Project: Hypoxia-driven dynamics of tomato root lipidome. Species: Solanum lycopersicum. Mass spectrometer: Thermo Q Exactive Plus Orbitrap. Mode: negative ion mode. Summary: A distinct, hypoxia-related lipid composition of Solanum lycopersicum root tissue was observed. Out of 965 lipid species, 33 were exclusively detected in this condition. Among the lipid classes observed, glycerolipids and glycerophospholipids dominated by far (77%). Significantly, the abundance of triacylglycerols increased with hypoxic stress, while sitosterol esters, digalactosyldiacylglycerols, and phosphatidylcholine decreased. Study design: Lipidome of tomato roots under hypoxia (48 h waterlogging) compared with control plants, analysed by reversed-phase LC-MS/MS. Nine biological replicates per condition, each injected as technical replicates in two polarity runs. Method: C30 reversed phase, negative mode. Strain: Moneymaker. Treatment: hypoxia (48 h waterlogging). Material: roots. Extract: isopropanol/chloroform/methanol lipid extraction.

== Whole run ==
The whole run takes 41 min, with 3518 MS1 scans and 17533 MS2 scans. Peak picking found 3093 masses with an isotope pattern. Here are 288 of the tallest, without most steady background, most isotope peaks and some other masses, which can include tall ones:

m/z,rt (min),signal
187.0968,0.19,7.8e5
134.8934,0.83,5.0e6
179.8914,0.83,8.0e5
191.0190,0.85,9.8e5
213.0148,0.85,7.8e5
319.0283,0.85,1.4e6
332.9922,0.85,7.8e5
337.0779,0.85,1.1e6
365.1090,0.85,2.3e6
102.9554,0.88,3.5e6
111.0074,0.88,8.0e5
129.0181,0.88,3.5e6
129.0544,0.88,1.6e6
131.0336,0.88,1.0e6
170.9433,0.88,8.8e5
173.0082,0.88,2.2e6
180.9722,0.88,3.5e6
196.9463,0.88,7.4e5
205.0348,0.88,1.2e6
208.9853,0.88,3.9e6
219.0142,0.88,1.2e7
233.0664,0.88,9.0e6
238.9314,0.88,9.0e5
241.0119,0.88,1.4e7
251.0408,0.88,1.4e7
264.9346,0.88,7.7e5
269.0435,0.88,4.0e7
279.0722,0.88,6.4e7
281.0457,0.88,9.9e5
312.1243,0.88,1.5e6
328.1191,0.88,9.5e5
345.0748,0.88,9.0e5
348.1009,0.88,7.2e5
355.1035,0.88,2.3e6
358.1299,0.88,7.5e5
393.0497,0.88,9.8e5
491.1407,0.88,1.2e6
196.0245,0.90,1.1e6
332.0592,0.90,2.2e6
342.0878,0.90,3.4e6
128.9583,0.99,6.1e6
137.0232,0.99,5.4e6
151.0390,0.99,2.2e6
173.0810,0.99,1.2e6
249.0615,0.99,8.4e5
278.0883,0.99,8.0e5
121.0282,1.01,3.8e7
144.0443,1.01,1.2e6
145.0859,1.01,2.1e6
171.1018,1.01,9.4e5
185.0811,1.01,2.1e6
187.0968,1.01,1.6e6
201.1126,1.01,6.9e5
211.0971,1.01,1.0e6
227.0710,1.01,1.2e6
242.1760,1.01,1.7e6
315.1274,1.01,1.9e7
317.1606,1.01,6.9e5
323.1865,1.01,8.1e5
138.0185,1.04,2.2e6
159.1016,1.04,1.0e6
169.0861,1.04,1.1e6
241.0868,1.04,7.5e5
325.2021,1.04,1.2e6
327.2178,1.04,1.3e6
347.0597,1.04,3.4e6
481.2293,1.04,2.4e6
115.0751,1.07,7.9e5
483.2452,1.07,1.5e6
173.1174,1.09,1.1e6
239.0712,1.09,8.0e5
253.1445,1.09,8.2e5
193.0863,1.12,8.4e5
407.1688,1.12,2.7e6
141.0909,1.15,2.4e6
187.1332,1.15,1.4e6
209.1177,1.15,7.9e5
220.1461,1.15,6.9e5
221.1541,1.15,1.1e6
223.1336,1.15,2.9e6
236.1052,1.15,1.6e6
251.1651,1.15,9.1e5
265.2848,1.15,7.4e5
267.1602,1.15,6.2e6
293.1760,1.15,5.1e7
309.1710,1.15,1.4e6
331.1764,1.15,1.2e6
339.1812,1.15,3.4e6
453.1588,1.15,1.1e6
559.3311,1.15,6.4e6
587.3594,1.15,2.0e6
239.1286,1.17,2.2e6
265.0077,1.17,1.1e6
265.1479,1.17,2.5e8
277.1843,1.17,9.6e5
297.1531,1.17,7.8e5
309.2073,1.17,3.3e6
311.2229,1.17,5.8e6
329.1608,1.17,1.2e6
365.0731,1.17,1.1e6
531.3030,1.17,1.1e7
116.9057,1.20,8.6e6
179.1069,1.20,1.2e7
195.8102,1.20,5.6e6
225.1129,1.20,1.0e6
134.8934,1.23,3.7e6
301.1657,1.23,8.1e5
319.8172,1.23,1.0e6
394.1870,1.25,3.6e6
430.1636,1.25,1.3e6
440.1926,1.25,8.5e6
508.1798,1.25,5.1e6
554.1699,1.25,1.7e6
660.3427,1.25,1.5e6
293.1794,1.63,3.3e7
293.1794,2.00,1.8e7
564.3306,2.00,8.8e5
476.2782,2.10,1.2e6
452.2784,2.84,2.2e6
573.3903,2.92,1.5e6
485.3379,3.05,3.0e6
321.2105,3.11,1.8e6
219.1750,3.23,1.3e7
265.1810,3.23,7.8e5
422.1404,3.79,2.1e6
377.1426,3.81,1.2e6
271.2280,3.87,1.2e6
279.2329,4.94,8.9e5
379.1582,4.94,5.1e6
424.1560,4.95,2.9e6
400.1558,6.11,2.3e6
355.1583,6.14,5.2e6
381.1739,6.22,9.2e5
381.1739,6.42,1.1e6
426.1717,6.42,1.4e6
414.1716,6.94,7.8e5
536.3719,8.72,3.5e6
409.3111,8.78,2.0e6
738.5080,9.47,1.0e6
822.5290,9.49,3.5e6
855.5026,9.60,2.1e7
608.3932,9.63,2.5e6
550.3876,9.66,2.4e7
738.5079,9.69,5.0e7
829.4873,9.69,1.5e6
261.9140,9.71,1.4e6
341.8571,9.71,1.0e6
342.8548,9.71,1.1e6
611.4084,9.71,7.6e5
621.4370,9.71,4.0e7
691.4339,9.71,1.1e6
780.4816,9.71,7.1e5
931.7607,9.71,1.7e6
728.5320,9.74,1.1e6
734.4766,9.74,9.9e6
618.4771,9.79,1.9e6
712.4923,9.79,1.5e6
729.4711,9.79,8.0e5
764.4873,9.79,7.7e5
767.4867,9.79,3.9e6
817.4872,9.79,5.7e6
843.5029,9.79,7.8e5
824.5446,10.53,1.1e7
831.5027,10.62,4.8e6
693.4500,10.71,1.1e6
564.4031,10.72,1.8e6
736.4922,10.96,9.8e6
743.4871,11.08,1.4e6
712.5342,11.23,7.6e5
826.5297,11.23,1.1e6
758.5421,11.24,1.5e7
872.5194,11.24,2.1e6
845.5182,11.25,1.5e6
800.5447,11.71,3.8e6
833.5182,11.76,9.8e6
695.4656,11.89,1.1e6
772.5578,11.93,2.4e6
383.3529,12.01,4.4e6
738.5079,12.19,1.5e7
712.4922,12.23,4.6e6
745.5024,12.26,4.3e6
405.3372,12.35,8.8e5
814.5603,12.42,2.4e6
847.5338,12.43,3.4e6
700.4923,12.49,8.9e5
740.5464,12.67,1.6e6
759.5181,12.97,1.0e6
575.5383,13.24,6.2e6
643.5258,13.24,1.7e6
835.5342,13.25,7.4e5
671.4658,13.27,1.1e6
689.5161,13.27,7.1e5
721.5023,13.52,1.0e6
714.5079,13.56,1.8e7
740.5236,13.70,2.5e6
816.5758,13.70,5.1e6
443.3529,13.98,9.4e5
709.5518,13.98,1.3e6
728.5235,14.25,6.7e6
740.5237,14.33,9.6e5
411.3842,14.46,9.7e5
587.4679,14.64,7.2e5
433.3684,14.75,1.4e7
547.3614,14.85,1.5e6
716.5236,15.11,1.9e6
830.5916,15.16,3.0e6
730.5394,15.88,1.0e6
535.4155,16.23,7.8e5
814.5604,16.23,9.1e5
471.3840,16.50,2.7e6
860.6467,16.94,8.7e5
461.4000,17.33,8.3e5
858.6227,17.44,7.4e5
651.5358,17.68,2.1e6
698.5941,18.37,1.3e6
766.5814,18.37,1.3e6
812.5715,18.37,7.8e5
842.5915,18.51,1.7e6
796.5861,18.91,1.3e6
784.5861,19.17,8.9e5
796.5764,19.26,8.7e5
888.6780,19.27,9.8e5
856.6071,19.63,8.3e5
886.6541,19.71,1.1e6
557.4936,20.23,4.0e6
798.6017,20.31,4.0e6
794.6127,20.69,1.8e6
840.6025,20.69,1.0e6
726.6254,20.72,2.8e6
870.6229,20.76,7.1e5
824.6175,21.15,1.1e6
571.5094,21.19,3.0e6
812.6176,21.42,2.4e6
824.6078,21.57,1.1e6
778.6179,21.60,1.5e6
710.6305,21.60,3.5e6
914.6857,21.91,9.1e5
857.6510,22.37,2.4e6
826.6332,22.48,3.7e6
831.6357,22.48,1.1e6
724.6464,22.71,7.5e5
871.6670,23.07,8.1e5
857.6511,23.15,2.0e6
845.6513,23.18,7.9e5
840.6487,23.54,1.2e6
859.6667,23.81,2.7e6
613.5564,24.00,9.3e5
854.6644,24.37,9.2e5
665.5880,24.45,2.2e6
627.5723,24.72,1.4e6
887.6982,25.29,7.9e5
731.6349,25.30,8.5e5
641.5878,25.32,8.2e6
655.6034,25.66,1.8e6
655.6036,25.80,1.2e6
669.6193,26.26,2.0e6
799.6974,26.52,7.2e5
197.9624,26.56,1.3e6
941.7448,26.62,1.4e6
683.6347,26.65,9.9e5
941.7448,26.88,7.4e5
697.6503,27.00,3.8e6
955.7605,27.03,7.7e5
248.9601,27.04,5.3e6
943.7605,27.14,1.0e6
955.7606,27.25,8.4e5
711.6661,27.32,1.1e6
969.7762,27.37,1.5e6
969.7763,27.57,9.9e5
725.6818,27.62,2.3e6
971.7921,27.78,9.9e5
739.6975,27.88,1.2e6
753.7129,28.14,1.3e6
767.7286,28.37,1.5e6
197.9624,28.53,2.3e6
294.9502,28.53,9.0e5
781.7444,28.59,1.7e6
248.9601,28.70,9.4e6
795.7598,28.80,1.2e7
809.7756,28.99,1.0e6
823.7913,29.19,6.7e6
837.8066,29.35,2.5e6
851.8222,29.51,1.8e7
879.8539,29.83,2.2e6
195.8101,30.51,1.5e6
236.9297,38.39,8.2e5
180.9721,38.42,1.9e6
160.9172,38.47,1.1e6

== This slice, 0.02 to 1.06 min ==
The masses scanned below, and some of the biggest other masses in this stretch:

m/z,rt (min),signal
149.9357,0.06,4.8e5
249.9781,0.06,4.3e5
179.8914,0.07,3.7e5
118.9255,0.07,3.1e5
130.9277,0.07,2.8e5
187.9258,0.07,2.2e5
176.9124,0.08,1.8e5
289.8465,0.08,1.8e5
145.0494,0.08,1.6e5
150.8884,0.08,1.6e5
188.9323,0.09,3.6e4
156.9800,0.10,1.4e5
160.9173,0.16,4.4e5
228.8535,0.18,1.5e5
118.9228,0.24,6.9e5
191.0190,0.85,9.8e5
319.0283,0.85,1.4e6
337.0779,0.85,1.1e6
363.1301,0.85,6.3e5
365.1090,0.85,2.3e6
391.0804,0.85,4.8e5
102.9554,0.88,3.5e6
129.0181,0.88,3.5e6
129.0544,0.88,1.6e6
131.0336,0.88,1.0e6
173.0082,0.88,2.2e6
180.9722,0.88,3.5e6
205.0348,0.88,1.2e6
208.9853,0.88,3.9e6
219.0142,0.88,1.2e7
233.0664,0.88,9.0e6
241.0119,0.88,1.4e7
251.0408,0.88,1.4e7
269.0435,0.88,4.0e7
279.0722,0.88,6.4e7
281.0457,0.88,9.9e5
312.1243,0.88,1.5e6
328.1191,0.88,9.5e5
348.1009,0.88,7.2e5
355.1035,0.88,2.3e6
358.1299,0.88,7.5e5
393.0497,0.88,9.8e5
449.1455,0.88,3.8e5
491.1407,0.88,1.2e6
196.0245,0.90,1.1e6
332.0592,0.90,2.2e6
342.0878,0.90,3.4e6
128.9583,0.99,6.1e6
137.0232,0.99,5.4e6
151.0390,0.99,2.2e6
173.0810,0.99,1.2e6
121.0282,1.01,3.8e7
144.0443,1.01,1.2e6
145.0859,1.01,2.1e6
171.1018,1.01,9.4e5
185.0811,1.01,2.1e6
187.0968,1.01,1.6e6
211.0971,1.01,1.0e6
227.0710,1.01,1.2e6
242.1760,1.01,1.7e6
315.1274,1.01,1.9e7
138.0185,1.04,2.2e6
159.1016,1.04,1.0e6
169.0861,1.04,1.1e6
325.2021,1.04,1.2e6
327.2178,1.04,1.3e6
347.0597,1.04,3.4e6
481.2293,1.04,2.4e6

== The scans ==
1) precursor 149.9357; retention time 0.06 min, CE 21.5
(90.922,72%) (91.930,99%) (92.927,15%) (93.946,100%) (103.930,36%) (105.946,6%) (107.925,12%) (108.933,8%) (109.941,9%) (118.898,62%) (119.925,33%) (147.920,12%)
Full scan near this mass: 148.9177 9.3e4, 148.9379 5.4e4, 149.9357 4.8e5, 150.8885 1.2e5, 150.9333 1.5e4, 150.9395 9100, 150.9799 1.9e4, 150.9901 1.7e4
Likely inorganic or metal-containing ion. Confidence 0.80.

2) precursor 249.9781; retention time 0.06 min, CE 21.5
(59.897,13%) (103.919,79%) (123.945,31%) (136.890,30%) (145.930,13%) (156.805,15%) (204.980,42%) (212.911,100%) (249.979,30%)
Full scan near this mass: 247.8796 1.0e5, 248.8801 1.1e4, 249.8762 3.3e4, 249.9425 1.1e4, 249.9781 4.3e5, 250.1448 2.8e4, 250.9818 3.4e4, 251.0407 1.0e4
Likely inorganic or metal-containing ion. Confidence 0.80.

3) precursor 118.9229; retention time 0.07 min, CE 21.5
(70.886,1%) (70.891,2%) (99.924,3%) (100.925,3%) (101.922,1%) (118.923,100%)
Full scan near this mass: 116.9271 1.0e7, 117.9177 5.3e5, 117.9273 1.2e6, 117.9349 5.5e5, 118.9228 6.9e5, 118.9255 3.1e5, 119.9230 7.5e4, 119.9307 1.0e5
Likely inorganic or metal-containing ion. Confidence 0.80.

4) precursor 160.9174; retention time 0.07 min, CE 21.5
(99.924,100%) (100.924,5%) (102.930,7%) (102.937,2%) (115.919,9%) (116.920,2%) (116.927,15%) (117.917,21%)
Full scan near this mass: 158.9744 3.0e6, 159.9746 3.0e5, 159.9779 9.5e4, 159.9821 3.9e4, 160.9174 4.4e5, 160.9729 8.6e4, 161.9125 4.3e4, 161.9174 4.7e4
Likely inorganic or metal-containing ion. Confidence 0.80.

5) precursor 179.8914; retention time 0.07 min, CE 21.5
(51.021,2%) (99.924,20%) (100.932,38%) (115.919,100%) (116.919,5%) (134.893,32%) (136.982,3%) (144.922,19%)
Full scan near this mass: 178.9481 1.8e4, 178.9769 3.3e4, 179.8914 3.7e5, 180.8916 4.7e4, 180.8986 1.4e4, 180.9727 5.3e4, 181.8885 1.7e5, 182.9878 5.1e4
Likely inorganic or metal-containing ion. Confidence 0.80.

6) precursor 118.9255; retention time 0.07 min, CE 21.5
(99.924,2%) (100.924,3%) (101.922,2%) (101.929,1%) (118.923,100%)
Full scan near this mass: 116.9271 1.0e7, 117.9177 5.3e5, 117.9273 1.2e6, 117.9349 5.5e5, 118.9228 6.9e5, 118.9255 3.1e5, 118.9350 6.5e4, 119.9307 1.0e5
Likely inorganic or metal-containing ion. Confidence 0.80.

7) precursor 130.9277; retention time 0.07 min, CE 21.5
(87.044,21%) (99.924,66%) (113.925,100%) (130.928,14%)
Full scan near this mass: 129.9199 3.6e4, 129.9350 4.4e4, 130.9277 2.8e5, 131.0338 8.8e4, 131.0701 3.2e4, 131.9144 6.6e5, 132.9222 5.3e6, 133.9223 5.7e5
Likely inorganic or metal-containing ion. Confidence 0.80.

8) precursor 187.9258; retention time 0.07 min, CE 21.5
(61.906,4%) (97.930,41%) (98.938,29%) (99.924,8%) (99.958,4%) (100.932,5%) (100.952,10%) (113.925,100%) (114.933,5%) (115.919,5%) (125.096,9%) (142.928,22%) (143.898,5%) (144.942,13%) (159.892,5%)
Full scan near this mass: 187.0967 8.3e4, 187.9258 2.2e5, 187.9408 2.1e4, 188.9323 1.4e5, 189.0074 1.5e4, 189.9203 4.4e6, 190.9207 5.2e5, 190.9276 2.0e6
Likely inorganic or metal-containing ion. Confidence 0.80.

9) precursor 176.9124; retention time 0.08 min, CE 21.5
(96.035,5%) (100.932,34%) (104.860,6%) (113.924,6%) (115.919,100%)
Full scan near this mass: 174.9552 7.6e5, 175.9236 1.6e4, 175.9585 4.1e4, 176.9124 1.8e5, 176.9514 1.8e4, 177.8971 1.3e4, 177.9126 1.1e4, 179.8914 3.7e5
Likely inorganic or metal-containing ion. This scan alone may not settle the call. Confidence 0.78.

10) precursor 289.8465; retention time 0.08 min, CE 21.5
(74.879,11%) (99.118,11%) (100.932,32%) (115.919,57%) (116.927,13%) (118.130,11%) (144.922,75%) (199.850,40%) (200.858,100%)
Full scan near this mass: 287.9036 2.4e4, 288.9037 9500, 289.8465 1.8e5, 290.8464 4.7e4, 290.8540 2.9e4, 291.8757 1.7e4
Likely inorganic or metal-containing ion. Confidence 0.80.

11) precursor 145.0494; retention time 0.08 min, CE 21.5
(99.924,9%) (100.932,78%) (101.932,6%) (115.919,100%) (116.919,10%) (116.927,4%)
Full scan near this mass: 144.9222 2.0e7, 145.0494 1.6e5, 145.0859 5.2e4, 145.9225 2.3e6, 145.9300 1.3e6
Likely inorganic or metal-containing ion. Confidence 0.80. The spectrum may be mixed.

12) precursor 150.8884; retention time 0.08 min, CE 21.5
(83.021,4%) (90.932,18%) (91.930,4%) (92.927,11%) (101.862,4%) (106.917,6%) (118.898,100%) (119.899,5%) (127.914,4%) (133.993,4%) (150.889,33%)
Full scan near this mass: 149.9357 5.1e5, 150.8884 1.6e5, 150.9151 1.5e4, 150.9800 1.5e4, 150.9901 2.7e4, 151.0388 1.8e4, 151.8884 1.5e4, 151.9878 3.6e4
Likely inorganic or metal-containing ion. Confidence 0.80.

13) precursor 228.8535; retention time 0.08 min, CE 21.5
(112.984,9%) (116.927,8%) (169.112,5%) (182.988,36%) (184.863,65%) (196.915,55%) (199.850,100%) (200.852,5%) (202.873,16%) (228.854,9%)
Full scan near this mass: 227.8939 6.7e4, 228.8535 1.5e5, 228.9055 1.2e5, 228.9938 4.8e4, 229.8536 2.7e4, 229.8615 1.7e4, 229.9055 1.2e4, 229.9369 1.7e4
Likely inorganic or metal-containing ion. Confidence 0.80. The spectrum may be mixed.

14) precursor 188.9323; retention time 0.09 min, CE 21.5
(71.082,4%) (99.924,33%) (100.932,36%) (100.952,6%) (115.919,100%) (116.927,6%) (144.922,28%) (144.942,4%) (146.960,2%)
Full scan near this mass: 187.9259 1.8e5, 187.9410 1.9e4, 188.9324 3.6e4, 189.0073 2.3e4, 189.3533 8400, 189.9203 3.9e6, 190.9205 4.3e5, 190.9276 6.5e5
Likely inorganic or metal-containing ion. Confidence 0.80.

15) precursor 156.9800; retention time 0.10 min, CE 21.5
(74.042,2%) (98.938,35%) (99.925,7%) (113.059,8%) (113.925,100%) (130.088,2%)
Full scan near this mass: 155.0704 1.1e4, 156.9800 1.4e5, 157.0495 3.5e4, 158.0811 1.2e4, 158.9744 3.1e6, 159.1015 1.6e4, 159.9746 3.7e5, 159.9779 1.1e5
Likely inorganic or metal-containing ion. Confidence 0.80.

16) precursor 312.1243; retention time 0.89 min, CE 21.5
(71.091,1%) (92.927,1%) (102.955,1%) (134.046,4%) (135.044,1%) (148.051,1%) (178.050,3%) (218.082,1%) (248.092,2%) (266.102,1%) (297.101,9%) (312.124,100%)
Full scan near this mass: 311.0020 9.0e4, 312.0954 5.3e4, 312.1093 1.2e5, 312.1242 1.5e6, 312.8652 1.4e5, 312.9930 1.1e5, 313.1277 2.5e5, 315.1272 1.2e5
Likely feruloyltyramine, COc1cc(C=CC(=O)NCCc2ccc(O)cc2)ccc1O or a close isomer (C18H19NO4, [M-H]-). Confidence 0.82.
Structure candidates for C18H19NO4 [M-H]-, most likely first: feruloyltyramine, COc1cc(C=CC(=O)NCCc2ccc(O)cc2)ccc1O 48% | COc1ccc(C=CC(=O)NCCc2ccc(O)cc2)cc1O 5% | N-Caffeoyl O-methyltyramine, COc1ccc(CCNC(=O)C=Cc2ccc(O)c(O)c2)cc1 4% | something else 43%
Fragment ions: 134.046 C4H8NO4- | 178.050 C9H8NO3- | 218.082 C12H12NO3- | 248.092 C13H14NO4- | 297.101 C17H15NO4-• | 312.124 precursor

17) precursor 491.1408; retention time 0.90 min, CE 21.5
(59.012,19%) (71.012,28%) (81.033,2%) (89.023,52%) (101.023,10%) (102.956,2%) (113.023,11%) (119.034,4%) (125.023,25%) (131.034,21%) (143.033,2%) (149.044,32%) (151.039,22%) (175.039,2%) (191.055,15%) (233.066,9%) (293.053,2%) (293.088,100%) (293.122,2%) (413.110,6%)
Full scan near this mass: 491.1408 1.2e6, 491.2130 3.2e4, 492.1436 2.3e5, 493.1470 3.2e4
C19H26O12, seen as [M+HCOO]-. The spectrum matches Gaultherin, COC(=O)c1ccccc1OC1OC(COC2OCC(O)C(O)C2O)C(O)C(O)C1O (MSI level 2). A positional isomer or stereoisomer could give the same spectrum.
Fragment ions: 151.039 C8H7O3- | 191.055 C7H11O6- | 233.066 C9H13O7- | 293.088 C11H17O9- | 413.110 C18H21O11-

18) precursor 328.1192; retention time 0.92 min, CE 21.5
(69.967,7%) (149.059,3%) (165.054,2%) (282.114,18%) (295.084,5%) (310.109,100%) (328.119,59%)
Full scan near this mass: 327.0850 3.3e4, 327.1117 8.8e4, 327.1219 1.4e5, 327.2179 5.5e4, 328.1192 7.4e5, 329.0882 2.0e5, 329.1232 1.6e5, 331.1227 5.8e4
Level 2: N-trans-Feruloyloctopamine | C18H19NO5 | [M-H]- | COc1cc(C=CC(=O)NCC(O)c2ccc(O)cc2)ccc1O.
Fragment ions: 310.109 C18H16NO4- | 328.119 precursor

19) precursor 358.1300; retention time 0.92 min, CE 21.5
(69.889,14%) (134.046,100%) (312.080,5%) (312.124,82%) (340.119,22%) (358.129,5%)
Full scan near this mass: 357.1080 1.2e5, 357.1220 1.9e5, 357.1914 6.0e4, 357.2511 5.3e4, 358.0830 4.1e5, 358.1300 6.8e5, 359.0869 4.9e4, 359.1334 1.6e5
Comes out with scan 16, and the two masses fit one molecule, C18H19NO4, as [M-H]- there and [M+HCOO]- here. So this ion is probably C19H20NO6-.
Fragment ions: 134.046 C4H8NO4- | 312.124 C18H18NO4- | 340.119 C19H18NO5- | 358.129 precursor

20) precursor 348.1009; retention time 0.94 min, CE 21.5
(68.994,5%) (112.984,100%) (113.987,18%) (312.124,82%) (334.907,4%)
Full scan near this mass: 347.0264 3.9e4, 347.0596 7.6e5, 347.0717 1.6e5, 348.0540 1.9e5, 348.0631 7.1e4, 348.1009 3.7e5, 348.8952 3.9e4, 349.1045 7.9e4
Appears at about the same time as scan 16, and together they fit one molecule, C18H19NO4, as [M-H]- there and [M+Cl]- here. The ion is then C18H19ClNO4-.

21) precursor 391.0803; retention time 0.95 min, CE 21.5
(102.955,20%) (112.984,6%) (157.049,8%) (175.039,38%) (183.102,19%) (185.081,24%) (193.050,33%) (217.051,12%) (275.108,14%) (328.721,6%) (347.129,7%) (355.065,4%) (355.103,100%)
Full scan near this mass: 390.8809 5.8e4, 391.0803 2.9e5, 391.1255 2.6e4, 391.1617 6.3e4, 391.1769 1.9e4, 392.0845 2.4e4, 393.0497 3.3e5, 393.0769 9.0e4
Ion formula C16H20ClO9-; adduct and structure open. Confidence 0.98. Class: Cinnamic acids and derivatives.
Fragment ions: 175.039 C10H7O3- | 183.102 C10H15O3- | 185.081 C9H13O4- | 193.050 C10H9O4- | 355.103 C16H19O9-

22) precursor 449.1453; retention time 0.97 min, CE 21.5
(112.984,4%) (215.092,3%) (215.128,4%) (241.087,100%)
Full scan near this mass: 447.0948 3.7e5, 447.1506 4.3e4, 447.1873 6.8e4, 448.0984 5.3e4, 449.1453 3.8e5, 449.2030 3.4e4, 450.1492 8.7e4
Best ion formula, uncertain: C22H25O10-. Confidence 0.84.
Fragment ions: 215.128 C11H19O4- | 241.087 C15H13O3-

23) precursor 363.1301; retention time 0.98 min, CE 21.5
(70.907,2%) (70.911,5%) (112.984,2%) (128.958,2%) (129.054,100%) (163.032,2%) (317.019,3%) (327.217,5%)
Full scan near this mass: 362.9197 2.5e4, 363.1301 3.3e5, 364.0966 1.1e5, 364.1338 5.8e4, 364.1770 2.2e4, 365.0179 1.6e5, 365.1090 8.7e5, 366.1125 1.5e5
Best ion formula, uncertain: C15H23O10-. Another ion of the same compound would help confirm this.

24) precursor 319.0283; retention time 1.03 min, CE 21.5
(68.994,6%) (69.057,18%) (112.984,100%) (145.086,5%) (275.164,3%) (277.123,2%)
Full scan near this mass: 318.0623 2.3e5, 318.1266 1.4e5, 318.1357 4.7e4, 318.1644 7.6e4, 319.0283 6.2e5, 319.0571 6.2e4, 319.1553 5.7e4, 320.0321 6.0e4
Best ion formula, uncertain: C9H12NaO11-. Another ion of the same compound would help confirm this.

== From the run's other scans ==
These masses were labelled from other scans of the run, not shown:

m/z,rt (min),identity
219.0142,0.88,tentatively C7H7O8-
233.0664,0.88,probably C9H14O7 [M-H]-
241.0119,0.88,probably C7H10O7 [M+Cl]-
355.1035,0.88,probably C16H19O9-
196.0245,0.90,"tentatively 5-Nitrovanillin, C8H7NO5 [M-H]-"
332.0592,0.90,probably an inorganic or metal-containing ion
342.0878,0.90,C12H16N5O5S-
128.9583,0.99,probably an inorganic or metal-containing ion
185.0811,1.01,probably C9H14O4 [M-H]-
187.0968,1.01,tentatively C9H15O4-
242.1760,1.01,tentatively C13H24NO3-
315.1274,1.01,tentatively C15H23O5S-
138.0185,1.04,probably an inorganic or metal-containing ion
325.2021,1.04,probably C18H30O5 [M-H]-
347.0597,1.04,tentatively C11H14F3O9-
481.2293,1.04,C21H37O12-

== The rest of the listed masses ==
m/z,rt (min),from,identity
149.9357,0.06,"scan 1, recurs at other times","probably an inorganic or metal-containing ion (perhaps background, or a peak's tail)"
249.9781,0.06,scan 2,probably an inorganic or metal-containing ion
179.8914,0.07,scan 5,probably an inorganic or metal-containing ion
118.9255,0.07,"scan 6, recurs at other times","probably an inorganic or metal-containing ion (perhaps background, or a peak's tail)"
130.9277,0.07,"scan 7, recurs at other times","probably an inorganic or metal-containing ion (perhaps background, or a peak's tail)"
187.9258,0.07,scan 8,probably an inorganic or metal-containing ion
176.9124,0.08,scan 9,probably an inorganic or metal-containing ion
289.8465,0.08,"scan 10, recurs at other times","probably an inorganic or metal-containing ion (perhaps background, or a peak's tail)"
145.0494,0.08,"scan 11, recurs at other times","probably an inorganic or metal-containing ion (perhaps background, or a peak's tail)"
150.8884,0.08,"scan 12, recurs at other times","probably an inorganic or metal-containing ion (perhaps background, or a peak's tail)"
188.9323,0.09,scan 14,probably an inorganic or metal-containing ion
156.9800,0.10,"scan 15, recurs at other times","probably an inorganic or metal-containing ion (perhaps background, or a peak's tail)"
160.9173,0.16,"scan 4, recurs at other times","probably an inorganic or metal-containing ion (perhaps background, or a peak's tail)"
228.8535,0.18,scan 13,probably an inorganic or metal-containing ion
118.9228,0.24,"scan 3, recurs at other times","probably an inorganic or metal-containing ion (perhaps background, or a peak's tail)"
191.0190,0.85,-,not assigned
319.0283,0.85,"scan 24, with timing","tentatively C9H12NaO11-, though it may just be [M+CF3COO]- of the molecule that gives 241.0119 (C7H10O7)"
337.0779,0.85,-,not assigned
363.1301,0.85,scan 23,tentatively C15H23O10-
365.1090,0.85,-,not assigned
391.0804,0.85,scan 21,C16H20ClO9-
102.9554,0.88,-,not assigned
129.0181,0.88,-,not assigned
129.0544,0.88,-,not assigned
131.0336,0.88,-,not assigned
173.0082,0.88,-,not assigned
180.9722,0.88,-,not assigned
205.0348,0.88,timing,probably [M-H]- of the molecule that gives 241.0119 (C7H10O7)
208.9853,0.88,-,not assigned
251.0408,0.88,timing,probably [M+HCOO]- of the molecule that gives 241.0119 (C7H10O7)
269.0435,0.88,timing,probably [M+Cl]- of the molecule that gives 233.0664 (C9H14O7)
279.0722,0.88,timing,probably [M+HCOO]- of the molecule that gives 233.0664 (C9H14O7)
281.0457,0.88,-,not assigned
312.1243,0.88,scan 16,"likely feruloyltyramine or an isomer, C18H19NO4 [M-H]-"
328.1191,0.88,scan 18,"putatively N-trans-Feruloyloctopamine, C18H19NO5 [M-H]-"
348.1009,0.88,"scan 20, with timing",probably [M+Cl]- of the molecule that gives 312.1243 (likely feruloyltyramine or an isomer)
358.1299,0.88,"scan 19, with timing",probably [M+HCOO]- of the molecule that gives 312.1243 (likely feruloyltyramine or an isomer)
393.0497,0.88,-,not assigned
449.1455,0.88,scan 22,tentatively C22H25O10-
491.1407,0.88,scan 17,"putatively Gaultherin or an isomer, C19H26O12 [M+HCOO]-"
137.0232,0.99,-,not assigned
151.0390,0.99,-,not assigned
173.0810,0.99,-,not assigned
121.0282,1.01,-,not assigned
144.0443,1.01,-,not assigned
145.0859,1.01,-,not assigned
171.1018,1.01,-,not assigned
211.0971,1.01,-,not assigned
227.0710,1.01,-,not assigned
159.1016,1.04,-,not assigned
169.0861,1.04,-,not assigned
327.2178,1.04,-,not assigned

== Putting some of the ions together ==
- At 0.88 min, 3 masses probably come from one molecule, likely feruloyltyramine or an isomer (C18H19NO4): 312.1243 [M-H]-, 358.1299 [M+HCOO]- and 348.1009 [M+Cl]-.
- At 0.88 min, 3 masses probably come from one molecule, C7H10O7: 241.0119 [M+Cl]-, 205.0348 [M-H]- and 251.0408 [M+HCOO]-.
- At 0.88 min, 3 masses probably come from one molecule, C9H14O7: 233.0664 [M-H]-, 279.0722 [M+HCOO]- and 269.0435 [M+Cl]-.